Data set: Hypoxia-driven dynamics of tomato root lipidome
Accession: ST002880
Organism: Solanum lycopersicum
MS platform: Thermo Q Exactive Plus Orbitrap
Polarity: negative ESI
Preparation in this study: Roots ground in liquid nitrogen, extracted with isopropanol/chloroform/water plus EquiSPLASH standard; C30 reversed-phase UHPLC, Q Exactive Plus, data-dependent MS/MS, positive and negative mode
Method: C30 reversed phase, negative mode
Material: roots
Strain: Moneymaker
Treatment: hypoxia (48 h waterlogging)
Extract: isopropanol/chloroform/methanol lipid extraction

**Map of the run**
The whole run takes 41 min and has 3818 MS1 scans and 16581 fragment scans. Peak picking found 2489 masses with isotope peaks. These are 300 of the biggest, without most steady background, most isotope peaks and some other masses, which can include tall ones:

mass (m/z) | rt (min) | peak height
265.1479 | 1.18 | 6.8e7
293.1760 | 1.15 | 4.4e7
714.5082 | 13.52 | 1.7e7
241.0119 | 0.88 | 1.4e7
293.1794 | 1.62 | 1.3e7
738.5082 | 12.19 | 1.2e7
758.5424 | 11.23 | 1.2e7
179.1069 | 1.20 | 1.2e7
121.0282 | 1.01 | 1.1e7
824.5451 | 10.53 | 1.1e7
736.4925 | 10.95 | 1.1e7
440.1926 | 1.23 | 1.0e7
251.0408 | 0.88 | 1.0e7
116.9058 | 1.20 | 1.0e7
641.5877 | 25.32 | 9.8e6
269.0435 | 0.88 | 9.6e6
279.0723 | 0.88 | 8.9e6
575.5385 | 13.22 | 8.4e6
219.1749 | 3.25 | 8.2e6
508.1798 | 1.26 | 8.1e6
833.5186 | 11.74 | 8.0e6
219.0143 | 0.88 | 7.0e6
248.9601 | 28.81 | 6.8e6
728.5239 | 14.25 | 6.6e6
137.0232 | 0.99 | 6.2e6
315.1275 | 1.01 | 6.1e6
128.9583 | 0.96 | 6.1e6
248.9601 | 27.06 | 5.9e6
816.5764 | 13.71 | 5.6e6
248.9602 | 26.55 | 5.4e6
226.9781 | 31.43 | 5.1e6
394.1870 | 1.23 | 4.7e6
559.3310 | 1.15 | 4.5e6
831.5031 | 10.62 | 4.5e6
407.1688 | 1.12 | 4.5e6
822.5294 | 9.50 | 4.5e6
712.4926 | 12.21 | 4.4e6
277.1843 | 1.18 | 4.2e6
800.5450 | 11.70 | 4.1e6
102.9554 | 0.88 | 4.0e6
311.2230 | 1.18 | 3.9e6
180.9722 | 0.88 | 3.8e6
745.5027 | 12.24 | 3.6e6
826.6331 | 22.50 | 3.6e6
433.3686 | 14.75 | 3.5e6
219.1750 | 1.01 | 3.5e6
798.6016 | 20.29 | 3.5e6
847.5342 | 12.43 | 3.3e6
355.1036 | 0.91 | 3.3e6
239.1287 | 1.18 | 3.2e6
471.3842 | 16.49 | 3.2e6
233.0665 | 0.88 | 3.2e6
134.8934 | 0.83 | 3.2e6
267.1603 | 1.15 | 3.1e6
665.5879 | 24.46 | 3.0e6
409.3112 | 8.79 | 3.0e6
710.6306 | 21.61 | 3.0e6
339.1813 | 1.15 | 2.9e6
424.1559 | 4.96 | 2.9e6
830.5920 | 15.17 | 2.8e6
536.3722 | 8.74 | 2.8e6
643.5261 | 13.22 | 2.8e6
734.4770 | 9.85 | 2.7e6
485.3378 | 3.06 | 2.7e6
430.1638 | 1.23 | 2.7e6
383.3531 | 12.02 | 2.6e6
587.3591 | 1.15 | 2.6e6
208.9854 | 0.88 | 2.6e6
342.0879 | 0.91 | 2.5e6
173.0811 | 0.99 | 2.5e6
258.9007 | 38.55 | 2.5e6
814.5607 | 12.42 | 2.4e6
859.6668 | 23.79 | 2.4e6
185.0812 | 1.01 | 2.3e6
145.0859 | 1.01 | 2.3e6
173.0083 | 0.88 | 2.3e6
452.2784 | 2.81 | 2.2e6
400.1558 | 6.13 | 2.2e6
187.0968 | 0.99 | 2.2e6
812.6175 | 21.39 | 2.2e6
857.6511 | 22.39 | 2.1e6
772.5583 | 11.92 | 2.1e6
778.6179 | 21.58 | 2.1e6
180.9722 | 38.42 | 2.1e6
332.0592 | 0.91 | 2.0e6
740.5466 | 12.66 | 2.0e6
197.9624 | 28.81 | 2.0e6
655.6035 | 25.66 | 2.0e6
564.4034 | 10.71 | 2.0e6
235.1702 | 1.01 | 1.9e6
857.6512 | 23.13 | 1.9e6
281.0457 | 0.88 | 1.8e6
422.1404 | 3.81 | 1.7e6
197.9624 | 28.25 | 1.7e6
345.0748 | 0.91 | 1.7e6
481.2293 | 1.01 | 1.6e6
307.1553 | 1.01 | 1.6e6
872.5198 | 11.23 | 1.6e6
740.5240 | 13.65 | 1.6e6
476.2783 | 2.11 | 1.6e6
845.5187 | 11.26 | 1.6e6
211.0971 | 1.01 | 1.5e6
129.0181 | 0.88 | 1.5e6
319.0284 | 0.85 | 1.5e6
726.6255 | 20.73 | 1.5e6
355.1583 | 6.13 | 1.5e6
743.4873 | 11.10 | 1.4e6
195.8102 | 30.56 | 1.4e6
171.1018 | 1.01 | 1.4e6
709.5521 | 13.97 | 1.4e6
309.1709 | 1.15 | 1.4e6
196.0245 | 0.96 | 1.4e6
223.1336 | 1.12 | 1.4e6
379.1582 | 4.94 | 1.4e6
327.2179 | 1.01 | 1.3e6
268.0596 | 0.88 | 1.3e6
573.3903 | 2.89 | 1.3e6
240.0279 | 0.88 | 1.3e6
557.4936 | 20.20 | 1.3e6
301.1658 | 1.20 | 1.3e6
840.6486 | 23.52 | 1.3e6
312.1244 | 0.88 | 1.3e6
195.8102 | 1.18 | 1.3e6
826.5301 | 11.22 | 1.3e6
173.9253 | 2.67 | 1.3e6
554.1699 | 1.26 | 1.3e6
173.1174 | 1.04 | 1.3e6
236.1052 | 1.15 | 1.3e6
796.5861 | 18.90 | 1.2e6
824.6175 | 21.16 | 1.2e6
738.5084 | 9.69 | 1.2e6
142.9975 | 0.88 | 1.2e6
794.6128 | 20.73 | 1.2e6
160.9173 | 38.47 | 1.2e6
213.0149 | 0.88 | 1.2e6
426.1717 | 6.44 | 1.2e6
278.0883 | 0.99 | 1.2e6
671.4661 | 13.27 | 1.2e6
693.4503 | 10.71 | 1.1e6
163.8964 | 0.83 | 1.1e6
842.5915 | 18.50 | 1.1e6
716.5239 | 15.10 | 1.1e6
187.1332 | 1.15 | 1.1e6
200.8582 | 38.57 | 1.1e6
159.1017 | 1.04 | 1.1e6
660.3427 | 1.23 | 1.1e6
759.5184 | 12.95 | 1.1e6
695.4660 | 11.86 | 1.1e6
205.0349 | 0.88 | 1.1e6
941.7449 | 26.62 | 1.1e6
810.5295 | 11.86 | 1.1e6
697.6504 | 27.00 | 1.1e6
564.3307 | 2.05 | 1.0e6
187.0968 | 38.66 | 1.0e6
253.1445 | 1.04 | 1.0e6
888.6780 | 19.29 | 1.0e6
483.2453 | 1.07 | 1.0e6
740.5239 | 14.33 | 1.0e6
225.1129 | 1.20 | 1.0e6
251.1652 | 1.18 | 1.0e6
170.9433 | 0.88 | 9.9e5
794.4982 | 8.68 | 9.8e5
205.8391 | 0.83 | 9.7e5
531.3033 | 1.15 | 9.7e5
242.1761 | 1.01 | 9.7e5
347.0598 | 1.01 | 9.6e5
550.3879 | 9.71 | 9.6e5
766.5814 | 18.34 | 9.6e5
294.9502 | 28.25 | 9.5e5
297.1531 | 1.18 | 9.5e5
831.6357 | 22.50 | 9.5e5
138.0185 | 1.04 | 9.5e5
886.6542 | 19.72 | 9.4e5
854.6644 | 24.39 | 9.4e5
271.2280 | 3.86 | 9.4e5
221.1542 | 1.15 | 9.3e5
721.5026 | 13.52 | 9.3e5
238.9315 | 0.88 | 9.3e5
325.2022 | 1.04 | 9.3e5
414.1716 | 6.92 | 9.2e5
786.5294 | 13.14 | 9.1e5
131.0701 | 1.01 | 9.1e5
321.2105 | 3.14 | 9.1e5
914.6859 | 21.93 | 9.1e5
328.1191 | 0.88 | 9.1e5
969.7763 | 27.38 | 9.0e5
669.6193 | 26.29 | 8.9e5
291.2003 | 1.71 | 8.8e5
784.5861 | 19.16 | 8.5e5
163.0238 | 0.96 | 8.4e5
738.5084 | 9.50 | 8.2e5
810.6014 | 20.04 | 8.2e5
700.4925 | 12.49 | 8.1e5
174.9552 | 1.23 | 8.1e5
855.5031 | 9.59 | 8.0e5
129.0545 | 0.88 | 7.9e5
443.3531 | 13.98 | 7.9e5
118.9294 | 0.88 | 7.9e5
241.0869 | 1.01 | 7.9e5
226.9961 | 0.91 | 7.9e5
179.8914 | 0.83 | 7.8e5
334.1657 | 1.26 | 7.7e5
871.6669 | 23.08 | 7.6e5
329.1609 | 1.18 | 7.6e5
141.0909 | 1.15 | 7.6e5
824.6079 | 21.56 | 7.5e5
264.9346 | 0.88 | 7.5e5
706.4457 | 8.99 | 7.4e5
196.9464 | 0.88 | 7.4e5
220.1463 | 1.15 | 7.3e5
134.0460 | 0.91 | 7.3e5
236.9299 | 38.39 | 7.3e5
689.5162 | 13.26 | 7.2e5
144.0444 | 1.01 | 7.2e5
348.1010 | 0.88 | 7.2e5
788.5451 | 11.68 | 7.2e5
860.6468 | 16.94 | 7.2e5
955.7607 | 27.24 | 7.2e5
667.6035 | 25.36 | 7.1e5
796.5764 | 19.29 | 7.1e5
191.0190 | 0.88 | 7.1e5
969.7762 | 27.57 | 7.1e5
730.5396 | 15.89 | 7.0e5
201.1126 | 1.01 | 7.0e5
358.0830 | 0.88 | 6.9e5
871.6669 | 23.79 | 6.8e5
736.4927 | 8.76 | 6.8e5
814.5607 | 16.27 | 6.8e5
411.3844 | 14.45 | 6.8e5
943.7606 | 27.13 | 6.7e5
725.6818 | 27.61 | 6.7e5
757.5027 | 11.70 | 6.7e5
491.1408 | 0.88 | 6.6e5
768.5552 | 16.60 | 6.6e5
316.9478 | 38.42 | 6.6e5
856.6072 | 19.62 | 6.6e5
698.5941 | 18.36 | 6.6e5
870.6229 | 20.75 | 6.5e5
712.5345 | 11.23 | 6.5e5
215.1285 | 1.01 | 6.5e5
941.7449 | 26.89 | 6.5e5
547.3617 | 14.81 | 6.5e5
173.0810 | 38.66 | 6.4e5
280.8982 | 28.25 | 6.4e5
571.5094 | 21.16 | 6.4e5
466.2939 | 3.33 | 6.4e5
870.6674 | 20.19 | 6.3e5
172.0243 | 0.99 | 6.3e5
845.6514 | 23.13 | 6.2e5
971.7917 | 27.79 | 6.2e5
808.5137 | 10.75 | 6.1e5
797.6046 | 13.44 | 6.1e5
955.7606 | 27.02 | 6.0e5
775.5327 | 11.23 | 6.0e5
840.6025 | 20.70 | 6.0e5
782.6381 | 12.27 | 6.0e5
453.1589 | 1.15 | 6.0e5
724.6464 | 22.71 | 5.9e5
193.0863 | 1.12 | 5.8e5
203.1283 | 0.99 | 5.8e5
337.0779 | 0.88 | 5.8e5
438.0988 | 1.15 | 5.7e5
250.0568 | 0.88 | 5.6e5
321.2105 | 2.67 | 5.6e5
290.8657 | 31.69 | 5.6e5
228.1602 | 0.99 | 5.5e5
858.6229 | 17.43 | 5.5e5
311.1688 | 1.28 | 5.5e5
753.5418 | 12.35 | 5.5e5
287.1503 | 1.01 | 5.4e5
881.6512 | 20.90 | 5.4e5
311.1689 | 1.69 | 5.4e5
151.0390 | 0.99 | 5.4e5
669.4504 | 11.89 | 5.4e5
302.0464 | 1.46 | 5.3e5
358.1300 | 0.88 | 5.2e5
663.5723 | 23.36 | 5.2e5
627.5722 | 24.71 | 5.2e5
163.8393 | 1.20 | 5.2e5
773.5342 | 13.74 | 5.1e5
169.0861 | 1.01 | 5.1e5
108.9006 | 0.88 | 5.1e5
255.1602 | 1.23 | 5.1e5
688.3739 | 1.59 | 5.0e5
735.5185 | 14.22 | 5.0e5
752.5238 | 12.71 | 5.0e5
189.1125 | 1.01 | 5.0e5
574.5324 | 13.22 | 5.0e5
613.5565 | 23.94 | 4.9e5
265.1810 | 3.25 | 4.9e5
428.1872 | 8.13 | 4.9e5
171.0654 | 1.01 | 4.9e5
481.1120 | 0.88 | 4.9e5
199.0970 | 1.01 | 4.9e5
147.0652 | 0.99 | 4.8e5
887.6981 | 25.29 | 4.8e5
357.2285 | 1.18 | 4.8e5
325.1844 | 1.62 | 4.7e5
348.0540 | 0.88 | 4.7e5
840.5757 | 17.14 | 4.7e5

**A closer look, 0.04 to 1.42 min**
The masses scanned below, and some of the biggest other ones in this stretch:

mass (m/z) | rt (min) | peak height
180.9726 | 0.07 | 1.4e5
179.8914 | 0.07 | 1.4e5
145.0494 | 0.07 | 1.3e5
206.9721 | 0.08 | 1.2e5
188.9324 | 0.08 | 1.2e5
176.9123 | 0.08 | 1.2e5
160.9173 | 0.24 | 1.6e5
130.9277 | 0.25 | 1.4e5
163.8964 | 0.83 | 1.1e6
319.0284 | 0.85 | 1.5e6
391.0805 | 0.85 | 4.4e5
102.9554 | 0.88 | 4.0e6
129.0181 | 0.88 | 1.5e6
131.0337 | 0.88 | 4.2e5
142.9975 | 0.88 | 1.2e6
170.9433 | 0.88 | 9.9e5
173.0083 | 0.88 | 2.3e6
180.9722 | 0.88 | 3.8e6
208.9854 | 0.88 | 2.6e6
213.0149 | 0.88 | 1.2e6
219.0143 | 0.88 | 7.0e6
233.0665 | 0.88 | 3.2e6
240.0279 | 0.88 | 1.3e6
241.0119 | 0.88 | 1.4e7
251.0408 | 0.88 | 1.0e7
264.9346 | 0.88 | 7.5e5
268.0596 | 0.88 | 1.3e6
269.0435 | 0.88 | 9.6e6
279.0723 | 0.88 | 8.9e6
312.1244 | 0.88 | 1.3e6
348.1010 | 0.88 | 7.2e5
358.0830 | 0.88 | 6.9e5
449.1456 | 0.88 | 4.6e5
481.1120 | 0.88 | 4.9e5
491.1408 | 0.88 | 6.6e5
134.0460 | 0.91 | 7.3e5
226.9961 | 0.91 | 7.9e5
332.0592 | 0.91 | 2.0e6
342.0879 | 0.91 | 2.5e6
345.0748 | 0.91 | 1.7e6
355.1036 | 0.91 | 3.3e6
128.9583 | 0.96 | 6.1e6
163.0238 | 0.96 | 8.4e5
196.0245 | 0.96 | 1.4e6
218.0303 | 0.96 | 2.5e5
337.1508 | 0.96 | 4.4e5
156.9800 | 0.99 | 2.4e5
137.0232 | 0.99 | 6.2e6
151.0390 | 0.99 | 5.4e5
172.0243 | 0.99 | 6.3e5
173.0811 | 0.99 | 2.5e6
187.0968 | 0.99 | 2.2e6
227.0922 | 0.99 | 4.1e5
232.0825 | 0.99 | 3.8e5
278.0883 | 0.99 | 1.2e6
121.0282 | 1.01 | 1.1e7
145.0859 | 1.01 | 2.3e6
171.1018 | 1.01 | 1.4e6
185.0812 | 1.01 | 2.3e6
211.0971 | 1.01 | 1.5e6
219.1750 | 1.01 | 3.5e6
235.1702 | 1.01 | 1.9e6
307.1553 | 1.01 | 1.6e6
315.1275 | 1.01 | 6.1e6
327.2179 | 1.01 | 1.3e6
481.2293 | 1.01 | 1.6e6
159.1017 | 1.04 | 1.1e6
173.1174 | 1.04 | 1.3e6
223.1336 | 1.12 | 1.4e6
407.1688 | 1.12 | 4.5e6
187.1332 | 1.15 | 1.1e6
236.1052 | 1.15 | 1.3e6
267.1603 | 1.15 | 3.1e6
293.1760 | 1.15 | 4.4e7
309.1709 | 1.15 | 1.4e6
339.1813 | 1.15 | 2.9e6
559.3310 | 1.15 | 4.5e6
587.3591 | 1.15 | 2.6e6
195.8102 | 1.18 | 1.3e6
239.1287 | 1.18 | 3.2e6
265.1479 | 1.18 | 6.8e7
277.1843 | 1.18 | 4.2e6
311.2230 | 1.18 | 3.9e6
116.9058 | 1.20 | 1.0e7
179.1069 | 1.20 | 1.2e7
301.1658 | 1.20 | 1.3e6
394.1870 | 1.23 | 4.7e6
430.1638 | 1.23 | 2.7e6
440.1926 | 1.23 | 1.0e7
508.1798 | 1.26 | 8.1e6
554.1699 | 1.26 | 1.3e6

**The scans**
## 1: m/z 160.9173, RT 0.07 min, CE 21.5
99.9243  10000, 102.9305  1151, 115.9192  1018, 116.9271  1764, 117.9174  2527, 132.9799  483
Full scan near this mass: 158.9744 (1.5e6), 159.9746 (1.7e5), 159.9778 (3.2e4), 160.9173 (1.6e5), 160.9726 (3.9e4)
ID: Likely inorganic or metal-containing ion. Confidence 0.80.

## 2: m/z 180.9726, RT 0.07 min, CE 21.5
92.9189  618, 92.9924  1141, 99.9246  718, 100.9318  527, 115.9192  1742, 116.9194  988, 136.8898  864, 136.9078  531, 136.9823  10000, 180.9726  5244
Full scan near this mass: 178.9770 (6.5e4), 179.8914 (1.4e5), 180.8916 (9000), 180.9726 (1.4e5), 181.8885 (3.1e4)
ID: Likely inorganic or metal-containing ion. Confidence 0.80.

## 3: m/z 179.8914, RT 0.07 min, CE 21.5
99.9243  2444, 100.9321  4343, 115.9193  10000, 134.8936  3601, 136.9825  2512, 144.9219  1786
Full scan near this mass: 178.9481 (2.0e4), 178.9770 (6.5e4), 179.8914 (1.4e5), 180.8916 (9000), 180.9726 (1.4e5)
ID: Likely inorganic or metal-containing ion. Confidence 0.80.

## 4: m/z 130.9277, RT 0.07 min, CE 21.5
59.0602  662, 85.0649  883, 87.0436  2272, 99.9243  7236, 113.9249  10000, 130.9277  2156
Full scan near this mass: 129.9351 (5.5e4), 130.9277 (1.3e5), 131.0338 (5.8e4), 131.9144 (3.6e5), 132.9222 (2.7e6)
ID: Likely inorganic or metal-containing ion. Confidence 0.80.

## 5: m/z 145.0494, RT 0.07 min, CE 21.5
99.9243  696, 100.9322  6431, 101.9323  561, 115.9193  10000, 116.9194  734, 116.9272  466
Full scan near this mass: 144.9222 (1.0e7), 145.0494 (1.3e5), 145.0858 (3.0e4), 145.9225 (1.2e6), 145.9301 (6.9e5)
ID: Likely inorganic or metal-containing ion. Confidence 0.80. The spectrum may be mixed.

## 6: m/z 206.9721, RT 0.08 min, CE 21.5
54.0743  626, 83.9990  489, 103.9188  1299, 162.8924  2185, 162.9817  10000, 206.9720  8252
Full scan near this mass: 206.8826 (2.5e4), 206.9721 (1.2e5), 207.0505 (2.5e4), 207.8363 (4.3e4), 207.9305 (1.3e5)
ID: Likely inorganic or metal-containing ion. A better scan would help confirm this. Confidence 0.78.

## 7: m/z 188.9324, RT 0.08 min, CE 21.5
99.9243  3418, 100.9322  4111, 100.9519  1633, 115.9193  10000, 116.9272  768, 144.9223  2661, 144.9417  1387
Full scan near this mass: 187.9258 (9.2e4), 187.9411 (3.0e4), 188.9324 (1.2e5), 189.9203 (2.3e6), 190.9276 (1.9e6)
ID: Likely inorganic or metal-containing ion. Confidence 0.80.

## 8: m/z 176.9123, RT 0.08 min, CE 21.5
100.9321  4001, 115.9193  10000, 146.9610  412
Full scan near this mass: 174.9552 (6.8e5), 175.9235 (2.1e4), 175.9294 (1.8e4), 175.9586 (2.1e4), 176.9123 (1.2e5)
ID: Likely inorganic or metal-containing ion. Confidence 0.80.

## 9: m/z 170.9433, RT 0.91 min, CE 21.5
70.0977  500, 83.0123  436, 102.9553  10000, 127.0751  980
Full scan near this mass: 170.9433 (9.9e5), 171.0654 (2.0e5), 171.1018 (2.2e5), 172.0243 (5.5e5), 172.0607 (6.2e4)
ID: Likely inorganic or metal-containing ion. Confidence 0.80.

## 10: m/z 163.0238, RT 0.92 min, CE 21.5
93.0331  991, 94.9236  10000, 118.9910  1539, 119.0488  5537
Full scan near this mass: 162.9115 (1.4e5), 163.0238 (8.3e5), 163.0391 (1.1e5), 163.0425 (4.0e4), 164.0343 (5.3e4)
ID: Likely inorganic or metal-containing ion. A better scan would help confirm this. Confidence 0.78.

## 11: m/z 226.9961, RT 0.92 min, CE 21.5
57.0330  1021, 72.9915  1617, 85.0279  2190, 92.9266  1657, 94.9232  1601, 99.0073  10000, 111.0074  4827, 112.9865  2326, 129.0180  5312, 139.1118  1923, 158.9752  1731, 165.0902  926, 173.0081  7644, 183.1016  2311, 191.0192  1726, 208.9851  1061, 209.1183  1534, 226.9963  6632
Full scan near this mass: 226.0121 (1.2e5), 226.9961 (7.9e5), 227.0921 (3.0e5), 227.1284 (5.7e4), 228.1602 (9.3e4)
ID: Best ion formula, uncertain: C6H8ClO7-. Another ion of the same compound would help confirm this.

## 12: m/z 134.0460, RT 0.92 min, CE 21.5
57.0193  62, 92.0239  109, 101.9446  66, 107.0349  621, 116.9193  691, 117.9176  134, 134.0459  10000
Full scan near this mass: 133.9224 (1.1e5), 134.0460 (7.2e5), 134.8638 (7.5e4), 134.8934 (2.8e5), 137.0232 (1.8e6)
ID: Best ion formula, uncertain: C4H8NO4-. A better scan would help confirm this.

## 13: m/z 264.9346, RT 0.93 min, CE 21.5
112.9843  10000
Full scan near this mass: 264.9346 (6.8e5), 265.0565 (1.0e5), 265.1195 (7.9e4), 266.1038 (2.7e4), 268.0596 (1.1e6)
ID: Probably not a sample metabolite as such: salt cluster ion, C4H4O8Na2K-. Confidence 0.96.

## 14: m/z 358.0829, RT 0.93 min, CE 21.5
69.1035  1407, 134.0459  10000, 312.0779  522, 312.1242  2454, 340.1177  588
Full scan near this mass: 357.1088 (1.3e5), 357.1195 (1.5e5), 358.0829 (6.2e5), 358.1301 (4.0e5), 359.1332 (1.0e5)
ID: Best ion formula, uncertain: C12H16N5O6S-. Confidence 0.77.
Peak formulas, by exact mass:
  312.0779 = C11H14N5O4S-
  134.0459 = C4H8NO4-

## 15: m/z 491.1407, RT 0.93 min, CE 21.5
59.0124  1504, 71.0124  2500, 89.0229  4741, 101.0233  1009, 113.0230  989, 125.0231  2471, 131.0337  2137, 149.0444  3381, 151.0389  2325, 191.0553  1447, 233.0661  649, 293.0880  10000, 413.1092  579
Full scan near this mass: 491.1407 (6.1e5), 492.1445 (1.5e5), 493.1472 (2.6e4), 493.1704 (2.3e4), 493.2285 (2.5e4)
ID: Putatively Gaultherin (C19H26O12, [M+HCOO]-): OC1C(COC2OCC(O)C(O)C2O)OC(Oc2ccccc2C(=O)OC)C(O)C1O A positional isomer or stereoisomer could give the same spectrum. (Organic oxygen compounds > Organooxygen compounds).
Peak formulas, by exact mass:
  413.1092 = C18H21O11-
  293.0880 = C11H17O9-
  233.0661 = C9H13O7-
  191.0553 = C7H11O6-

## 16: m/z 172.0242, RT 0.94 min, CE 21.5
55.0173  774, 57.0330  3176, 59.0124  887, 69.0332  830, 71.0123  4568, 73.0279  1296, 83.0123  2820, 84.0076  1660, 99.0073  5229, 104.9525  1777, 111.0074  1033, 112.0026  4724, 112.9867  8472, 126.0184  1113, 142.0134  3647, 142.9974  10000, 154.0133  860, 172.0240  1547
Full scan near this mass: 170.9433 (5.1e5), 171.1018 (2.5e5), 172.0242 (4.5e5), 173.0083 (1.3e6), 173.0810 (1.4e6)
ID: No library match. Formula: undetermined. Neutral losses: CH2O to 142.0134, CH2O2 to 126.0184, C2H4O2 to 112.0026.

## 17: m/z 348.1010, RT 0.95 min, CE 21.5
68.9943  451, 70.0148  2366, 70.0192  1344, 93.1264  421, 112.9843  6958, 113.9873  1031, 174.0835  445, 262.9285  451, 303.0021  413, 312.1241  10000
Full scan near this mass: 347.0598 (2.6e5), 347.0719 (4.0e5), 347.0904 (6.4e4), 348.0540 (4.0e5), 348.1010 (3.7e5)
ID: Composition C18H19ClNO4-; not identified further. Another ion of the same compound would help confirm this. The spectrum may be mixed.

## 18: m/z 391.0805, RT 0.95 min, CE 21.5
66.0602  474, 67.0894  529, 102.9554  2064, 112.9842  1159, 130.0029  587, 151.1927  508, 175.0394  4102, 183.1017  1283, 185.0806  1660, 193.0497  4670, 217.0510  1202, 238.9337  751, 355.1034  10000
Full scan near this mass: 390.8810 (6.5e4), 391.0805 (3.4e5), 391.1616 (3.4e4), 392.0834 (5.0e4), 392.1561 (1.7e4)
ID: Composition C16H20ClO9-; not identified further. Confidence 0.98. Class: Cinnamic acids and derivatives.
Peak formulas, by exact mass:
  355.1034 = C16H19O9-
  193.0497 = C10H9O4-
  183.1017 = C10H15O3-
  175.0394 = C10H7O3-

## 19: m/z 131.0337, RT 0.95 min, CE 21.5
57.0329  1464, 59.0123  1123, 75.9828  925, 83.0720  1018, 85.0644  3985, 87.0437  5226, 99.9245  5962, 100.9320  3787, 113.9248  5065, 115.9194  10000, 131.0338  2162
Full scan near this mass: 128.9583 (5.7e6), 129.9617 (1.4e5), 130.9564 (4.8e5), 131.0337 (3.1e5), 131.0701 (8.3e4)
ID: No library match. Formula: undetermined. Neutral losses: CO2 to 87.0437. The spectrum may be mixed.

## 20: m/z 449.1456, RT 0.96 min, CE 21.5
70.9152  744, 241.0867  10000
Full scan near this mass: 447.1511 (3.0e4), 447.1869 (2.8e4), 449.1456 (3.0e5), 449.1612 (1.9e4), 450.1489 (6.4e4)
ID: Best ion formula, uncertain: C22H25O10-. A better scan would help confirm this. Confidence 0.83.
Peak formulas, by exact mass:
  241.0867 = C15H13O3-

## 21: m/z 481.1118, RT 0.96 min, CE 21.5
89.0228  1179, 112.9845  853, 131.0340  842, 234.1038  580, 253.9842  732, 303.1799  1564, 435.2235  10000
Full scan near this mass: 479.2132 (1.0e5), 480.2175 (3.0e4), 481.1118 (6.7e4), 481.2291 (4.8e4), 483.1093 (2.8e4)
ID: Elutes with scan 15, and together they fit one molecule, C19H26O12, as [M+HCOO]- there and [M+Cl]- here. The ion is then C19H26ClO12-.

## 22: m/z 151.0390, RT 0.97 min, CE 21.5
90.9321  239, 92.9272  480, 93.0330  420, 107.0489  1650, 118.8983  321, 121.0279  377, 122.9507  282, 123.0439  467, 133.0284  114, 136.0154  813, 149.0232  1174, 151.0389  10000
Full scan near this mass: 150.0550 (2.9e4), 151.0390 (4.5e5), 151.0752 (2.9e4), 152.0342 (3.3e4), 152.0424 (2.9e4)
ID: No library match. Formula: undetermined. Neutral losses: CO to 123.0439, CH2O to 121.0279, CO2 to 107.0489.

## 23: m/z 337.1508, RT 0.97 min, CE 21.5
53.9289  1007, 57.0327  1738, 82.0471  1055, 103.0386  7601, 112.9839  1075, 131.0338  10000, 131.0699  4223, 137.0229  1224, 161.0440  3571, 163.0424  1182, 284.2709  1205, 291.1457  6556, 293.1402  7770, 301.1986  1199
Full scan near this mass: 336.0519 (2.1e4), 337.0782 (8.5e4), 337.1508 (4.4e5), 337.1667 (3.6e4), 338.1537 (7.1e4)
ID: Best ion formula, uncertain: C14H25O9-. A better scan would help confirm this.

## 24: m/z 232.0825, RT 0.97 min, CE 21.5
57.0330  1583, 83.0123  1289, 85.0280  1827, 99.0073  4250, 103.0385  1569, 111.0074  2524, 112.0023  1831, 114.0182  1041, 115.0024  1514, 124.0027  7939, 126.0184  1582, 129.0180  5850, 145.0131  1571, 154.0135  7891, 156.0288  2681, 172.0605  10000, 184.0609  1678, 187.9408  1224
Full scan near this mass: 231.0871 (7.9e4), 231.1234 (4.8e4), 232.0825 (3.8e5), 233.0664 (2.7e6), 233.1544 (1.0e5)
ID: Best ion formula, uncertain: C9H14NO6-. Another ion of the same compound would help confirm this.

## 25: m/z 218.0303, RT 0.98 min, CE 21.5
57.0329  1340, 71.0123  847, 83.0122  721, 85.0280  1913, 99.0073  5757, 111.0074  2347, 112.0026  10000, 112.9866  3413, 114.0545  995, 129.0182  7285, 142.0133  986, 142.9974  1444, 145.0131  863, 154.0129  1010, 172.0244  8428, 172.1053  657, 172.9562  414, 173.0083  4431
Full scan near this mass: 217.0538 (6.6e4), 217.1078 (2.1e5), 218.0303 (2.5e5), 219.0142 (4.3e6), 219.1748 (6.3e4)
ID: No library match. Formula: undetermined. Neutral losses: CH3NO to 173.0083, CH2O2 to 172.0244, C2H5NO2 to 142.9974.

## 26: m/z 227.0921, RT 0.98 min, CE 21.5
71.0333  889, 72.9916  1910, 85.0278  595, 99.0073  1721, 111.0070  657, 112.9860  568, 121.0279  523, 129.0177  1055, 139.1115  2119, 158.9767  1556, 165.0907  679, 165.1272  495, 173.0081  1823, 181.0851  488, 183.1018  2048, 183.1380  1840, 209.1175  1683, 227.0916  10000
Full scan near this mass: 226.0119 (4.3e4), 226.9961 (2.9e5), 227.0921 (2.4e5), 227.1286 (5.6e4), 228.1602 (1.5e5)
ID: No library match. Formula: undetermined. Neutral losses: CO2 to 183.1018. The spectrum may be mixed.

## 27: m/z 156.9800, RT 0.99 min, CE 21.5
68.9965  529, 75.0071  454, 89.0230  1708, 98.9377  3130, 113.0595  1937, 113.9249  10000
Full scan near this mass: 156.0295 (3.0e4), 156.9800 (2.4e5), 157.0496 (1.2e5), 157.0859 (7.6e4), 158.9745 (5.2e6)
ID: Likely inorganic or metal-containing ion. A better scan would help confirm this. Confidence 0.78.

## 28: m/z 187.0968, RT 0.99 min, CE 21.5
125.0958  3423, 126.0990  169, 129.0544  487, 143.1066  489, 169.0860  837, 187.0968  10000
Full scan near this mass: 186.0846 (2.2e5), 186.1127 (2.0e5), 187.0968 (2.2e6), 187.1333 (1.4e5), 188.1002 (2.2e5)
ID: C9H15O4-; most likely C9H16O4 as [M-H]-. No structure assigned.

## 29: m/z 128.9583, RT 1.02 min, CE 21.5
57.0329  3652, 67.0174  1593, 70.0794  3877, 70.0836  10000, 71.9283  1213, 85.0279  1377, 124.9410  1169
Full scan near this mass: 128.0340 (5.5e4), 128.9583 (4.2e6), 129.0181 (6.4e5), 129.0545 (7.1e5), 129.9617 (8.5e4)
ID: Likely inorganic or metal-containing ion. A better scan would help confirm this. Confidence 0.78.

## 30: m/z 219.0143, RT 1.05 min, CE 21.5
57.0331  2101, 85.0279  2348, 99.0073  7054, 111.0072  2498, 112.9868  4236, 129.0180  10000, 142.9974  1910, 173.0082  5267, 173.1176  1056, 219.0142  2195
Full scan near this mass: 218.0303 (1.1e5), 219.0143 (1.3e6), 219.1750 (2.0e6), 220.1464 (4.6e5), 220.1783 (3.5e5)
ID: Composition C7H7O8-; not identified further. A better scan would help confirm this. The spectrum may be mixed.

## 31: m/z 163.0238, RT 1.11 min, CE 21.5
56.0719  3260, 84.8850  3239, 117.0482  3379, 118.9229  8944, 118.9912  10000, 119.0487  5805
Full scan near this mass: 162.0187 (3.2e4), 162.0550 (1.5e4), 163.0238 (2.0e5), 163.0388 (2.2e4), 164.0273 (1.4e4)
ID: Likely inorganic or metal-containing ion. A better scan would help confirm this. Confidence 0.78.

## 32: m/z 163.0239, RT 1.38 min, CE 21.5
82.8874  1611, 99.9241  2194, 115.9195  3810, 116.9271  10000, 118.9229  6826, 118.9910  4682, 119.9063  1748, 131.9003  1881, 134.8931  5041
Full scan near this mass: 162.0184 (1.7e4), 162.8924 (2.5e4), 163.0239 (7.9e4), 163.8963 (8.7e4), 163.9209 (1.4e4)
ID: Likely inorganic or metal-containing ion. Confidence 0.80.

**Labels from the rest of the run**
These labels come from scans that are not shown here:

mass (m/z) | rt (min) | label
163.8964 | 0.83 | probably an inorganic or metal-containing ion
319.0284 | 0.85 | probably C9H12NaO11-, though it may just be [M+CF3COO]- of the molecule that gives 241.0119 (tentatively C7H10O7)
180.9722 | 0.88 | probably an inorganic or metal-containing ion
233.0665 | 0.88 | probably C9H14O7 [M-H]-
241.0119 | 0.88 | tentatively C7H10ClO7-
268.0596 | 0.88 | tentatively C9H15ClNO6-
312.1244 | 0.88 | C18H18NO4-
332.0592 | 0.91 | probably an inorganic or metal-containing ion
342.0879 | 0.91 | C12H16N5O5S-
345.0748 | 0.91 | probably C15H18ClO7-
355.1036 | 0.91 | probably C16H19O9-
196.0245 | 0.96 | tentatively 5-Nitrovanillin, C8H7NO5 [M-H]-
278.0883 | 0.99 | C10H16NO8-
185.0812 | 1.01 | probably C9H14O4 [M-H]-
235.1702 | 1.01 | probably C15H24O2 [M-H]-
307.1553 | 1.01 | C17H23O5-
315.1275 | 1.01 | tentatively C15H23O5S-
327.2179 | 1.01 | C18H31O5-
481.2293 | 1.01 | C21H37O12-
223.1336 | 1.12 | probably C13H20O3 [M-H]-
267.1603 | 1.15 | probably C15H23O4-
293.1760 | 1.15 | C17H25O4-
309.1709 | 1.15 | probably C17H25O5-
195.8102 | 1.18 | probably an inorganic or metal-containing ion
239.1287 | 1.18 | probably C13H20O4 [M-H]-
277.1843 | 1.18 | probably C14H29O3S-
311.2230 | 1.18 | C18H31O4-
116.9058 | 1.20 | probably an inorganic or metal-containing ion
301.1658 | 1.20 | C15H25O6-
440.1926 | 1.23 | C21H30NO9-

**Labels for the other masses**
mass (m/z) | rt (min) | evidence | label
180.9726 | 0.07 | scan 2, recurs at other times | probably an inorganic or metal-containing ion (perhaps background, or a peak's tail)
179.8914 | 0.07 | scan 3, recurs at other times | probably an inorganic or metal-containing ion (perhaps background, or a peak's tail)
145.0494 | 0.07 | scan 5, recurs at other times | probably an inorganic or metal-containing ion (perhaps background, or a peak's tail)
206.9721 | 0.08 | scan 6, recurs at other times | probably an inorganic or metal-containing ion (perhaps background, or a peak's tail)
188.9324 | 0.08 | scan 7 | probably an inorganic or metal-containing ion
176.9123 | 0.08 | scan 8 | probably an inorganic or metal-containing ion
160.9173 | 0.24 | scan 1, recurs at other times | probably an inorganic or metal-containing ion (perhaps background, or a peak's tail)
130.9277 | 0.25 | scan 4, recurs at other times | probably an inorganic or metal-containing ion (perhaps background, or a peak's tail)
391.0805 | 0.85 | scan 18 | C16H20ClO9-
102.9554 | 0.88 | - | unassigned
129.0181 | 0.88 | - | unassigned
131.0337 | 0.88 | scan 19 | unassigned
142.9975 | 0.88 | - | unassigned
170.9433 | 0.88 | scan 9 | probably an inorganic or metal-containing ion
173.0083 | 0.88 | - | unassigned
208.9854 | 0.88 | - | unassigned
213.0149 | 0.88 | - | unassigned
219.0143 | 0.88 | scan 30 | probably C7H7O8- (the spectrum may be mixed)
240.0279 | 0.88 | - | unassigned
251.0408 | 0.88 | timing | probably [M+HCOO]- of the molecule that gives 241.0119 (tentatively C7H10O7)
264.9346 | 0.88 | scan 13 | probably a salt cluster ion
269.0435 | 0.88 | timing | probably [M+Cl]- of the molecule that gives 233.0665 (C9H14O7)
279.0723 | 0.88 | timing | probably [M+HCOO]- of the molecule that gives 233.0665 (C9H14O7)
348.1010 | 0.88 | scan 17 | probably C18H19ClNO4- (the spectrum may be mixed)
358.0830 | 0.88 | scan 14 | tentatively C12H16N5O6S-
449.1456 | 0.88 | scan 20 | tentatively C22H25O10-
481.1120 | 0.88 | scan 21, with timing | probably [M+Cl]- of the molecule that gives 491.1408 (putatively Gaultherin or an isomer)
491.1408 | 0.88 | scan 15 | putatively Gaultherin or an isomer, C19H26O12 [M+HCOO]-
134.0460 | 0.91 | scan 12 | tentatively C4H8NO4-
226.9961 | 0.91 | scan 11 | tentatively C6H8ClO7-
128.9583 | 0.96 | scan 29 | probably an inorganic or metal-containing ion
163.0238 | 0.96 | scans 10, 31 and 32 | probably an inorganic or metal-containing ion
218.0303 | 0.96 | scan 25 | unassigned
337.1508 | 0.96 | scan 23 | tentatively C14H25O9-
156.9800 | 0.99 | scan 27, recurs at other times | probably an inorganic or metal-containing ion (perhaps background, or a peak's tail)
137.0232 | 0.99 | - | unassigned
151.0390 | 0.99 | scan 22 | unassigned
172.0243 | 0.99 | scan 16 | unassigned
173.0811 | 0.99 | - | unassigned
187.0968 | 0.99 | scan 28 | probably C9H16O4 [M-H]-
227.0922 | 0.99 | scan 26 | unassigned
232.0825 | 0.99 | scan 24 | tentatively C9H14NO6-
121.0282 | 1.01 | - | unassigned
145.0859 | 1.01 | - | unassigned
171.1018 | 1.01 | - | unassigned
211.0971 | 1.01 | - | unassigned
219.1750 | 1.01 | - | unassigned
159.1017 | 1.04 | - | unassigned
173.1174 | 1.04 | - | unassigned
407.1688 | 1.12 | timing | probably [M+CF3COO]- of the molecule that gives 293.1760 (C17H26O4)
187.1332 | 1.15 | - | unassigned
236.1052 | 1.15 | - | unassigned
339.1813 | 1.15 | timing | probably [M+HCOO]- of the molecule that gives 293.1760 (C17H26O4)
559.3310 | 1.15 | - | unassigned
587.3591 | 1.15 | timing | probably [2M-H]- of the molecule that gives 293.1760 (C17H26O4)
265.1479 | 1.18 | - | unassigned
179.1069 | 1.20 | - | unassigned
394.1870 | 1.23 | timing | probably [M-H]- of the molecule that gives 440.1926 (C20H29NO7)
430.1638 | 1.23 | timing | probably [M+Cl]- of the molecule that gives 440.1926 (C20H29NO7)
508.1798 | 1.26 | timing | probably [M+HCOO+HCOONa]- of the molecule that gives 440.1926 (C20H29NO7)
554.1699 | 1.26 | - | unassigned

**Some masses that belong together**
- At 0.88 min, 2 masses probably come from one molecule, putatively Gaultherin or an isomer (C19H26O12): 491.1408 [M+HCOO]- and 481.1120 [M+Cl]-.
- At 0.88 min, 3 masses probably come from one molecule, C9H14O7: 233.0665 [M-H]-, 279.0723 [M+HCOO]- and 269.0435 [M+Cl]-.
- At 0.88 min, 2 masses probably come from one molecule, C7H10O7: 241.0119 [M+Cl]- and 251.0408 [M+HCOO]-.
- At 1.15 min, 4 masses probably come from one molecule, C17H26O4: 293.1760 [M-H]-, 339.1813 [M+HCOO]-, 407.1688 [M+CF3COO]- and 587.3591 [2M-H]-.
- At 1.23 min, 4 masses probably come from one molecule, C20H29NO7: 440.1926 [M+HCOO]-, 394.1870 [M-H]-, 430.1638 [M+Cl]- and 508.1798 [M+HCOO+HCOONa]-.